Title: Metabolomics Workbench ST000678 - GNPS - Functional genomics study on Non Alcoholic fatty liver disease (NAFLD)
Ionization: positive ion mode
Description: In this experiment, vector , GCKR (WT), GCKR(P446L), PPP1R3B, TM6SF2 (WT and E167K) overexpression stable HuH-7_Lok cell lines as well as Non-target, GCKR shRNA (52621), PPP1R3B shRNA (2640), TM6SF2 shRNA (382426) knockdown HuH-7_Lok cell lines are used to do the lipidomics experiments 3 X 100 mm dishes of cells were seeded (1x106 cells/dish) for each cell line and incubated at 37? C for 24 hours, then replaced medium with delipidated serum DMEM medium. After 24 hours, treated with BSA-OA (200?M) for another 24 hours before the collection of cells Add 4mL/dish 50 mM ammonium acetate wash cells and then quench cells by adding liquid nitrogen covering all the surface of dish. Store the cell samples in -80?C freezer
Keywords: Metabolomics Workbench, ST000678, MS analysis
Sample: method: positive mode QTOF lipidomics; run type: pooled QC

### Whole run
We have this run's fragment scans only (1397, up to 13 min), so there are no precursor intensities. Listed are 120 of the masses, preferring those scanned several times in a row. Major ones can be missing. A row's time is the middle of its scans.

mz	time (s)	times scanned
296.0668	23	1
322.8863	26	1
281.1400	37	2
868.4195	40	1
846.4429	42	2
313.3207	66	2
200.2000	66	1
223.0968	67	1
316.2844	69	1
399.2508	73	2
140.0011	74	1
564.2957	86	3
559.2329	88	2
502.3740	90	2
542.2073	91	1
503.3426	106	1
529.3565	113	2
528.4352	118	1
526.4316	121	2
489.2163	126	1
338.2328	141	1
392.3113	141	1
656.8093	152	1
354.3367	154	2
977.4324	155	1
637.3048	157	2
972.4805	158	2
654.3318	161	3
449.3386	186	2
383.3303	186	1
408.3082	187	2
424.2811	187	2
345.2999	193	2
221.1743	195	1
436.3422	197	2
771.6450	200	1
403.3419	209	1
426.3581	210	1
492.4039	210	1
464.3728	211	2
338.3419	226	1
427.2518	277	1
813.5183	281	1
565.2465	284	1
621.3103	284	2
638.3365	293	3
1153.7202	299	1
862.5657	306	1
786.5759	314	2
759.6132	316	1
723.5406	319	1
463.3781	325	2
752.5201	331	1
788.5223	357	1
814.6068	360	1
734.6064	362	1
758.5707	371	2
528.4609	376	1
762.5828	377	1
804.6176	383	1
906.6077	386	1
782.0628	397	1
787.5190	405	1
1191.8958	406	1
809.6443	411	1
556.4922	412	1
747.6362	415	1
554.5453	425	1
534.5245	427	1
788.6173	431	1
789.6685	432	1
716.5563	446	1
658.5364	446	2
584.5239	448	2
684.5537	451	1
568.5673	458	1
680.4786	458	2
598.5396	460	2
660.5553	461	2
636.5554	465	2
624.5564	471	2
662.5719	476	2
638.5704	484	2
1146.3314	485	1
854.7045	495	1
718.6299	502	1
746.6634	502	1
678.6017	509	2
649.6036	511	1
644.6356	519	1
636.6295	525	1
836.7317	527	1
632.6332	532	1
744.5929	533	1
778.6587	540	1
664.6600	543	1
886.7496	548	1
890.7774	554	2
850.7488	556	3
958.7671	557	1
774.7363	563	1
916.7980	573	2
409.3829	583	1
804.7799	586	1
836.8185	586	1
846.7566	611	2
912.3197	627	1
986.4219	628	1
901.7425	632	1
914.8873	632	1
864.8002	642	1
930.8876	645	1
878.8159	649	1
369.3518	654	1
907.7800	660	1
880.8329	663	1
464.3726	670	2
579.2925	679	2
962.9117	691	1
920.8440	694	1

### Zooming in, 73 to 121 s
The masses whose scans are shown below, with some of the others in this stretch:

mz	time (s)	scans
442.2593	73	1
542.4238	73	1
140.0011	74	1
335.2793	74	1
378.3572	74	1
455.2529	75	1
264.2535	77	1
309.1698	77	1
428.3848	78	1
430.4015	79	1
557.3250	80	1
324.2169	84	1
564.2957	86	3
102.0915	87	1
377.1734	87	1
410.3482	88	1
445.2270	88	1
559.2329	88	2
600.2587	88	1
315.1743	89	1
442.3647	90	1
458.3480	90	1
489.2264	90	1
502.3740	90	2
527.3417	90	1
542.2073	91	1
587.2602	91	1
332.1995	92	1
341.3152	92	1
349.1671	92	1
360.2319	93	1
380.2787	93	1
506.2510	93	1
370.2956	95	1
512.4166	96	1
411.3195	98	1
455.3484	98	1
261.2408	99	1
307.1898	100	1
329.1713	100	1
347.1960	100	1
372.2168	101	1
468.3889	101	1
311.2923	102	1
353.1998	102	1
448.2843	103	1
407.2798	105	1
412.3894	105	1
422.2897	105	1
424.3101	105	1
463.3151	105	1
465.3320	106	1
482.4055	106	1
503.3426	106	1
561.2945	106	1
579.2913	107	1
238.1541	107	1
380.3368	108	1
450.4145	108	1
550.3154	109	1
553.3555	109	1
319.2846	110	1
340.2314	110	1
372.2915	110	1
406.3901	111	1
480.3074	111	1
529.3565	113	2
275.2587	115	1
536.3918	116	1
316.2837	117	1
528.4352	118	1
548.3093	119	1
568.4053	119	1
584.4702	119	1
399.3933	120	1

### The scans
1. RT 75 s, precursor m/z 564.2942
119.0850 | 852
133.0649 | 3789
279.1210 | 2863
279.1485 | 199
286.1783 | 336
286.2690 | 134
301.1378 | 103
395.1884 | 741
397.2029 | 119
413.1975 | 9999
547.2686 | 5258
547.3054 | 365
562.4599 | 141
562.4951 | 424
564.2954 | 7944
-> Likely formula C33H38O7 ([M+NH4]+, ion C33H42NO7+).
Peaks: 119.0850 C9H11+; 133.0649 C9H9O+; 279.1210 C15H19O5+; 413.1975 C24H29O6+; 547.2686 C33H39O7+; 564.2954 C33H42NO7+ precursor

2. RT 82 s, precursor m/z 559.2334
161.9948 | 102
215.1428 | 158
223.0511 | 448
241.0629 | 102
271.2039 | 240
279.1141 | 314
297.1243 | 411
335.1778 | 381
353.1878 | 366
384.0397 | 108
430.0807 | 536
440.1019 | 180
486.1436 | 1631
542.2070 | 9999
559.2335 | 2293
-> Neutral losses: NH3 to 542.2070. Ranked ion formulas (unconfirmed): C34H31N4O4+, score 0.38.

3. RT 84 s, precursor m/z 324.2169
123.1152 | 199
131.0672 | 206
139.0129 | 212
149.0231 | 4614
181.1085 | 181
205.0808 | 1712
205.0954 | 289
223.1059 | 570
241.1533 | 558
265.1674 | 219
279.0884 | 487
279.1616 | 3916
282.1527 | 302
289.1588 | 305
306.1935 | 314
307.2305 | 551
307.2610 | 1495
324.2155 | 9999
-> Composition C18H30NO4+; not identified further. This scan alone may not settle the call.

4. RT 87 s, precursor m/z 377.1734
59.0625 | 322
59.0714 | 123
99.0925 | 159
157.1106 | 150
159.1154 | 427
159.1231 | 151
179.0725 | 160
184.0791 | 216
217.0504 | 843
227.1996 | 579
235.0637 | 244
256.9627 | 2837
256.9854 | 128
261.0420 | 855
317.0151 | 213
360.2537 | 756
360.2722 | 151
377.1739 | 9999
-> Fragments with one fitting formula: 159.1231 C6H15N4O+, 99.0925 C5H11N2+.

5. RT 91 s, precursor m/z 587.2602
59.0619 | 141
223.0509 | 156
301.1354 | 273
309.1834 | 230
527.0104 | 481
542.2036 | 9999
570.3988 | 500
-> Neutral losses: C2H7N to 542.2036. Ranked ion formulas (unconfirmed): C30H39N2O10+, score 0.08.

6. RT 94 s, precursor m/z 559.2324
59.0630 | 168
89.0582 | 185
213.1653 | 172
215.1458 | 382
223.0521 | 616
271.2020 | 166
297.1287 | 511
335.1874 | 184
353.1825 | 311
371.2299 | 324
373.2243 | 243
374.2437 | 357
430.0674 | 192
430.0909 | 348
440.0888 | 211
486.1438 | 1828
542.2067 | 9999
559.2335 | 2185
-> Neutral losses: NH3 to 542.2067. Ranked ion formulas (unconfirmed): C25H39N2O10S+, score 0.30; C28H36ClN4O6+, score 0.15.

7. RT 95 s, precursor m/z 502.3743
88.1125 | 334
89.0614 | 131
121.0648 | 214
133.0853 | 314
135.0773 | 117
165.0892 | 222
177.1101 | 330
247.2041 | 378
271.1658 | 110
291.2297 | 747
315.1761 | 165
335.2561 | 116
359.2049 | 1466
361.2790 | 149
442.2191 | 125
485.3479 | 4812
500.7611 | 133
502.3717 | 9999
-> Likely formula C27H48O7 ([M+NH4]+, ion C27H52NO7+). Class: Benzene and substituted derivatives.
Peaks: 121.0648 C8H9O+; 247.2041 C17H27O+; 359.2049 C18H31O7+; 485.3479 C27H49O7+; 502.3717 C27H52NO7+ precursor
Chance of each structure for C27H48O7 [M+NH4]+: CCCCCCC(C)(C)c1ccc(OCCOCCOCCOCCOCCOCCO)cc1, p=13%; CCCCCCCCCc1ccc(OCCOCCOCCOCCOCCOCCO)cc1, p=12%; none of these, p=75%

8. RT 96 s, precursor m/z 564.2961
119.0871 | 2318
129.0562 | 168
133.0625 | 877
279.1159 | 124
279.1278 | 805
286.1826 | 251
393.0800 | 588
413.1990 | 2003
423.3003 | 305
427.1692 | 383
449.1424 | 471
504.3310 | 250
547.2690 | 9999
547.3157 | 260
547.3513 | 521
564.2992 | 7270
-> Neutral losses: NH3 to 547.2690.

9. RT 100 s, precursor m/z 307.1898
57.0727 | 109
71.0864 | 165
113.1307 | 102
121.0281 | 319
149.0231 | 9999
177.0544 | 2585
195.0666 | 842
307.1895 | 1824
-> Tentatively 2-O-(3-methylbutyl) 1-O-pentyl benzene-1,2-dicarboxylate, CCCCCOC(=O)c1ccccc1C(=O)OCCC(C)C or a related isomer (C18H26O4, [M+H]+). Class: Benzene and substituted derivatives.
Peaks: 149.0231 C8H5O3+; 177.0544 C10H9O3+; 307.1895 C18H27O4+ precursor

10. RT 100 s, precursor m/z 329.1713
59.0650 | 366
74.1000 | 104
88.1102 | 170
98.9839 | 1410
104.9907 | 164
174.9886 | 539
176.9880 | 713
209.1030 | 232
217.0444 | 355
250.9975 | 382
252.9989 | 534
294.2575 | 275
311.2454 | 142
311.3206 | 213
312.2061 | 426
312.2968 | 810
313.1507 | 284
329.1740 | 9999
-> Elutes with scan 9, and together they fit one molecule, C18H26O4, as [M+H]+ there and [M+Na]+ here. That would make the ion C18H26NaO4+.

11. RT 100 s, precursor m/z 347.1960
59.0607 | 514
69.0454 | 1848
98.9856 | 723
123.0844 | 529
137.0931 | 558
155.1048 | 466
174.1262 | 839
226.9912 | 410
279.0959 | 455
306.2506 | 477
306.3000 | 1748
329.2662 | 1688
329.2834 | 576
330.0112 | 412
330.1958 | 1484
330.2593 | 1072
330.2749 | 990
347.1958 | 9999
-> Fragments with one fitting formula: 69.0454 C3H5N2+, 59.0607 C2H7N2+.

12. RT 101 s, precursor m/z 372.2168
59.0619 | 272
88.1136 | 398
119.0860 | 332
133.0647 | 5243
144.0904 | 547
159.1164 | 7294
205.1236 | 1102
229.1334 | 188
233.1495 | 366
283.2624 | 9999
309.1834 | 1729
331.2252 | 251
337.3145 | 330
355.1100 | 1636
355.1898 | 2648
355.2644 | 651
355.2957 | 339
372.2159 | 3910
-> Composition C22H30NO4+; not identified further.
Peaks: 133.0647 C9H9O+; 159.1164 C12H15+; 309.1834 C21H25O2+; 355.1898 C22H27O4+; 372.2159 C22H30NO4+ precursor

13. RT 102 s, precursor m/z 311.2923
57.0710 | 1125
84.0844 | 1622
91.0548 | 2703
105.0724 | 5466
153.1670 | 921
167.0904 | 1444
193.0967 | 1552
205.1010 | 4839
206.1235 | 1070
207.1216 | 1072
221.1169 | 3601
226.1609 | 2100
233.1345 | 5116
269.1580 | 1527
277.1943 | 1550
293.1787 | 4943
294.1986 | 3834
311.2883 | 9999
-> Fragments with one fitting formula: 91.0548 C7H7+. Often a marker: 91.0548 (benzyl or tropylium); isomers are possible.

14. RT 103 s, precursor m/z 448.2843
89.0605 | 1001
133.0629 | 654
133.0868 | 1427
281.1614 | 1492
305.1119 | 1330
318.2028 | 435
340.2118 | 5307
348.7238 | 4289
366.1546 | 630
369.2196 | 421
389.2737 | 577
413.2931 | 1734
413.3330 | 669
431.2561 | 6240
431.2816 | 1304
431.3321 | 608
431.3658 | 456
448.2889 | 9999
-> Neutral losses: NH3 to 431.2561. Fragments with one fitting formula: 89.0605 C4H9O2+. Often a marker: 89.0605 (polyethylene glycol unit); isomers are possible.

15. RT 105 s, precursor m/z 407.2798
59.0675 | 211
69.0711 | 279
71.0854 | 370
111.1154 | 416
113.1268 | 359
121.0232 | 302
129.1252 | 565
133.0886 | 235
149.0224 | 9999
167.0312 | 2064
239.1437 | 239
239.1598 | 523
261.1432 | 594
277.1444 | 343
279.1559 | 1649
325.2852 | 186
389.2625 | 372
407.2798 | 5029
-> Likely formula C24H38O5 ([M+H]+, ion C24H39O5+). This scan alone may not settle the call.
Peaks: 149.0224 C8H5O3+; 407.2798 C24H39O5+ precursor

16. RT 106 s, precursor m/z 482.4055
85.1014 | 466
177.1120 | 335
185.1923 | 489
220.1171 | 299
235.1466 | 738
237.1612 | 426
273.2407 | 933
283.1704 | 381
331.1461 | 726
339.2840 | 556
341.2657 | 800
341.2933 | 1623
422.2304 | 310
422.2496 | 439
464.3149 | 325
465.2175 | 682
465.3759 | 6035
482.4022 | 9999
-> Tentative composition C25H56NO7+. This spectrum alone may not be enough to confirm it.
Peaks: 85.1014 C6H13+; 220.1171 C9H18NO5+; 465.3759 C25H53O7+; 482.4022 C25H56NO7+ precursor
Chance of each structure for C25H52O7 [M+NH4]+: CCCCCCCCCCCCCOCCOCCOCCOCCOCCOCCO, p=16%; CCCCCCCCCCCC(C)OCCOCCOCCOCCOCCOCCO (in silico), p=3%; none of these, p=81%

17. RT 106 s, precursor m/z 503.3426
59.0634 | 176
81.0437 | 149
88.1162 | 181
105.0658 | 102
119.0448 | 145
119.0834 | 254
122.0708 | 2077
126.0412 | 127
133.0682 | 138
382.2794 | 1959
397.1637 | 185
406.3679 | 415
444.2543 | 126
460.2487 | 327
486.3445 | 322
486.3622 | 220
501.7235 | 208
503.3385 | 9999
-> Tentative composition C28H47N4O2S+. This scan alone may not settle the call.

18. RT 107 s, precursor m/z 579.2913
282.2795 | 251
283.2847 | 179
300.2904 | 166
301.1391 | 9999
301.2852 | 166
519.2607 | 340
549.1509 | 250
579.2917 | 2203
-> Tentative composition C32H44NaO8+. This scan alone may not settle the call.
Peaks: 301.1391 C16H22NaO4+; 579.2917 C32H44NaO8+ precursor

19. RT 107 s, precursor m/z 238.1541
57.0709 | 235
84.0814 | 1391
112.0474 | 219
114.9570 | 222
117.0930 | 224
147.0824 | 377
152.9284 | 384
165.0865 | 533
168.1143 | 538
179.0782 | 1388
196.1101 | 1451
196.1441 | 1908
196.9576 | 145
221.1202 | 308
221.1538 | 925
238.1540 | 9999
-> Neutral losses: C2H2O to 196.1441. Fragments with one fitting formula: 84.0814 C5H10N+. Often a marker: 84.0814 (lysine or pipecolate immonium); isomers are possible.

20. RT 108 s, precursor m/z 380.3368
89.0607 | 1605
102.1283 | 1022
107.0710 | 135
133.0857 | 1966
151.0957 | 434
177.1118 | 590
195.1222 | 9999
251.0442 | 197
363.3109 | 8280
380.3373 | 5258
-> [M+NH4]+ of C20H42O5; probably 3,6,9,12-Tetraoxatetracosan-1-ol, CCCCCCCCCCCCOCCOCCOCCOCCO or a near isomer.
Peaks: 151.0957 C6H15O4+; 195.1222 C8H19O5+; 363.3109 C20H43O5+; 380.3373 C20H46NO5+ precursor

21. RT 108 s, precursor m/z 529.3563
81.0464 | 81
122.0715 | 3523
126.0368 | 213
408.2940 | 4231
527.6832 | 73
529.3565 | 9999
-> Likely formula C30H49N4O2S ([M]+, ion C30H49N4O2S+). Class: Diazines.
Peaks: 122.0715 C6H8N3+; 126.0368 C6H8NS+; 408.2940 C24H42NO2S+; 529.3565 C30H49N4O2S+ precursor
Chance of each structure for C30H49N4O2S [M]+: CCCCCCCCC=CCCCCCCCC(=O)OCCc1sc[n+](Cc2cnc(C)nc2N)c1C (in silico), p=14%; none of these, p=86%

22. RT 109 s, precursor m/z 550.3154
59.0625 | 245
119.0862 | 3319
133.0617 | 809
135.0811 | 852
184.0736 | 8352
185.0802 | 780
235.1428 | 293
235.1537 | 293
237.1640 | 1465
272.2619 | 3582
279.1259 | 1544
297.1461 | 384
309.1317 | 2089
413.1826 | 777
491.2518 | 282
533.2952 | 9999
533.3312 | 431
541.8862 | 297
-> Fragments with one fitting formula: 135.0811 C9H11O+, 119.0862 C9H11+.

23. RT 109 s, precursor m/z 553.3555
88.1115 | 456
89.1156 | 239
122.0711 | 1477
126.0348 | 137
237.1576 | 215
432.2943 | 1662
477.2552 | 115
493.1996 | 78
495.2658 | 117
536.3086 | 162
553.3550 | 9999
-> Fragments with one fitting formula: 122.0711 C6H8N3+, 88.1115 C5H14N+.

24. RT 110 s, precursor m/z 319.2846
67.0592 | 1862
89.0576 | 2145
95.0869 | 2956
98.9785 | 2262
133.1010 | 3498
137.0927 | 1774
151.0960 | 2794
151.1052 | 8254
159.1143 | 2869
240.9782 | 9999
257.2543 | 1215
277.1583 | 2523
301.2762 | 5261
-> Composition C18H39O4+; not identified further. This scan alone may not settle the call.

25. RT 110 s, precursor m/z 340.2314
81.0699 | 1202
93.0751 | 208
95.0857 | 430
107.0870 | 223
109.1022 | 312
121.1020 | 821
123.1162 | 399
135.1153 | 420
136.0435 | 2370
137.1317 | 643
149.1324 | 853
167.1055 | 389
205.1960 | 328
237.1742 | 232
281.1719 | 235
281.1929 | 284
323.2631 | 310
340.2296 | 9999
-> Likely S-[(2E,6E)-farnesyl]-cysteine methyl ester, COC(=O)C(N)CSCC=C(C)CCC=C(C)CCC=C(C)C (C19H33NO2S, [M+H]+). Class: Prenol lipids.
Peaks: 81.0699 C6H9+; 95.0857 C7H11+; 121.1020 C9H13+; 123.1162 C9H15+ (*C=C(C)CCC=C(C)C); 136.0435 C4H10NO2S+ (*SCC(N)C(=O)OC); 137.1317 C10H17+ (*CC=C(C)CCC=C(C)C); 149.1324 C11H17+; 205.1960 C15H25+ (*CC=C(C)CCC=C(C)CCC=C(C)C); 281.1929 C17H29OS+; 340.2296 C19H34NO2S+ precursor
Chance of each structure for C19H33NO2S [M+H]+: S-[(2E,6E)-farnesyl]-cysteine methyl ester, COC(=O)C(N)CSCC=C(C)CCC=C(C)CCC=C(C)C, p=71%; none of these, p=29%

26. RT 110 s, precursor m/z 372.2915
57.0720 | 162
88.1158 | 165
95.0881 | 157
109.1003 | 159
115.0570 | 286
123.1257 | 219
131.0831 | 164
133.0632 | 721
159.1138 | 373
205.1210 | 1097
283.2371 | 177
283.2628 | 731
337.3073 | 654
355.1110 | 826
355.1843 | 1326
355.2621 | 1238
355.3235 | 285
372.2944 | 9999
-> Fragments with one fitting formula: 109.1003 C8H13+.

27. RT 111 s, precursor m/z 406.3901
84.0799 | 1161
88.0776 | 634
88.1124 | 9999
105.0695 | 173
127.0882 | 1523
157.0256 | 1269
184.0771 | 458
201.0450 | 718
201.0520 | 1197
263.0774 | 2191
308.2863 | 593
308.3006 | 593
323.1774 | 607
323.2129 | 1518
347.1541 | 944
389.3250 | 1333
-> Fragments with one fitting formula: 88.1124 C5H14N+, 84.0799 C5H10N+.

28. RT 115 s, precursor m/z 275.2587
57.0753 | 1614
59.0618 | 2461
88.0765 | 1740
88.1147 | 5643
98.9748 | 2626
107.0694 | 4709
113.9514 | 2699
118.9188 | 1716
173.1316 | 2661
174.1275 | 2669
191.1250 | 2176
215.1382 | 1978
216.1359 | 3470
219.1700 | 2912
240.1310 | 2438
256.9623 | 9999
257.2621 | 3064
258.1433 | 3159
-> Tentative composition C16H35O3+. This scan alone may not settle the call.

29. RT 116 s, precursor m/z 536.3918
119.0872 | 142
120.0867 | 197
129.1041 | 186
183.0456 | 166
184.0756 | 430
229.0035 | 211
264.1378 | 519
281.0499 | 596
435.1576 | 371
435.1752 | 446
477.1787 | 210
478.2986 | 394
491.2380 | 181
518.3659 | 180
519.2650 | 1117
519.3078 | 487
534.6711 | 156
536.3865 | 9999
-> Unassigned.

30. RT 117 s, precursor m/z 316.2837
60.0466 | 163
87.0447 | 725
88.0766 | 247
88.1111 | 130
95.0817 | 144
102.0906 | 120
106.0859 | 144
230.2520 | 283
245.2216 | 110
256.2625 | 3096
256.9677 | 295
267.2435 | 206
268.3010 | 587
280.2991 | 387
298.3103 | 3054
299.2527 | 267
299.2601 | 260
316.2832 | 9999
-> Composition C18H38NO3+; not identified further.

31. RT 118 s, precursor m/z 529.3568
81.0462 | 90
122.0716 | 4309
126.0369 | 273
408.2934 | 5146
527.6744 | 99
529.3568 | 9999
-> Likely formula C30H49N4O2S ([M]+, ion C30H49N4O2S+). Class: Diazines.
Peaks: 122.0716 C6H8N3+; 126.0369 C6H8NS+; 408.2934 C24H42NO2S+; 529.3568 C30H49N4O2S+ precursor
Chance of each structure for C30H49N4O2S [M]+: CCCCCCCCC=CCCCCCCCC(=O)OCCc1sc[n+](Cc2cnc(C)nc2N)c1C (in silico), p=14%; none of these, p=86%

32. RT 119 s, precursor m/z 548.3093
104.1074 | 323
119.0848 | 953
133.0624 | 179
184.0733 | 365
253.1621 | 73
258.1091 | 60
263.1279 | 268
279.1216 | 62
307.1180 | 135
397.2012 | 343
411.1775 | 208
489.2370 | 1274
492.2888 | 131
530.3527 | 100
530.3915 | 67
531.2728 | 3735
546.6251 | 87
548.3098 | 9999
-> Neutral losses: C3H9N to 489.2370. Fragments with one fitting formula: 119.0848 C9H11+, 104.1074 C5H14NO+.

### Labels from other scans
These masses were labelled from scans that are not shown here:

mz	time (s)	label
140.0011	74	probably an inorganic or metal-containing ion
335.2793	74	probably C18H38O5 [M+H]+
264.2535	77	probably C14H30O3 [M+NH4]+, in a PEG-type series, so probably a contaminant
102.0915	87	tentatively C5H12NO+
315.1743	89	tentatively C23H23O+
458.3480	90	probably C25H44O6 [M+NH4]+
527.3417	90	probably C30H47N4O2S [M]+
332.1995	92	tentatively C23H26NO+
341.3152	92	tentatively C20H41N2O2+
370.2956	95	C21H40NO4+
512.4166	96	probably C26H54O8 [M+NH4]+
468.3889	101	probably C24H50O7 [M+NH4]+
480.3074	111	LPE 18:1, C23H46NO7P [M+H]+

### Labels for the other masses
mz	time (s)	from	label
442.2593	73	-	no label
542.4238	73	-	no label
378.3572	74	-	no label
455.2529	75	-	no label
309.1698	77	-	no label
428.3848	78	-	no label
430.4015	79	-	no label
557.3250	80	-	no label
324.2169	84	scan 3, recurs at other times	probably C18H30NO4+ (perhaps background, or a peak's tail)
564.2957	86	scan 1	probably C33H38O7 [M+NH4]+
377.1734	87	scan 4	no label
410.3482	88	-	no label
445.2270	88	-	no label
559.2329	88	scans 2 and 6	no label
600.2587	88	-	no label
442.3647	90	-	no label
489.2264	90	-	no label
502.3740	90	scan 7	probably C27H48O7 [M+NH4]+
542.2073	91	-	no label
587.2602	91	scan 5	no label
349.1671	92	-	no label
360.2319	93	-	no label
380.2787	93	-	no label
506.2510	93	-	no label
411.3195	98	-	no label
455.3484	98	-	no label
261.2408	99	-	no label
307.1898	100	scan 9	tentatively 2-O-(3-methylbutyl) 1-O-pentyl benzene-1,2-dicarboxylate or an isomer, C18H26O4 [M+H]+, usually a lab contaminant
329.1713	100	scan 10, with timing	probably [M+Na]+ of the molecule that gives 307.1898 (C18H26O4), usually a lab contaminant
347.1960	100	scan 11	no label
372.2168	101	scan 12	C22H30NO4+
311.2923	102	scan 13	no label
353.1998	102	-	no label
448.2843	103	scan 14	no label
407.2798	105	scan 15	probably C24H38O5 [M+H]+
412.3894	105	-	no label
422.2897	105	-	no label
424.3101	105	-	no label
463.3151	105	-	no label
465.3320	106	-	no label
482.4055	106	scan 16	tentatively C25H56NO7+, in a PEG-type series, so probably a contaminant
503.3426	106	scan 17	tentatively C28H47N4O2S+
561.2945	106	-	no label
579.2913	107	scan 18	tentatively C32H44NaO8+
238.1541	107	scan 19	no label
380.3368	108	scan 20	likely 3,6,9,12-Tetraoxatetracosan-1-ol or an isomer, C20H42O5 [M+NH4]+, usually a lab contaminant
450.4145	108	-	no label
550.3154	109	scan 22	no label
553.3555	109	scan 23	no label
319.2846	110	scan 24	probably C18H39O4+
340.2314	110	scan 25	likely S-[(2E,6E)-farnesyl]-cysteine methyl ester, C19H33NO2S [M+H]+
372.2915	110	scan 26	no label
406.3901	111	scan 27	no label
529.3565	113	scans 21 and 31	probably C30H49N4O2S [M]+
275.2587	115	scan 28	tentatively C16H35O3+
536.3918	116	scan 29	no label
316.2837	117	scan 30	probably C18H38NO3+
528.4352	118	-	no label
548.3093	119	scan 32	no label
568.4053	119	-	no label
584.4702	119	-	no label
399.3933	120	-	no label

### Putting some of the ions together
- At 100 s, 2 masses probably come from one molecule, tentatively 2-O-(3-methylbutyl) 1-O-pentyl benzene-1,2-dicarboxylate or an isomer (C18H26O4), usually a lab contaminant: 307.1898 [M+H]+ and 329.1713 [M+Na]+.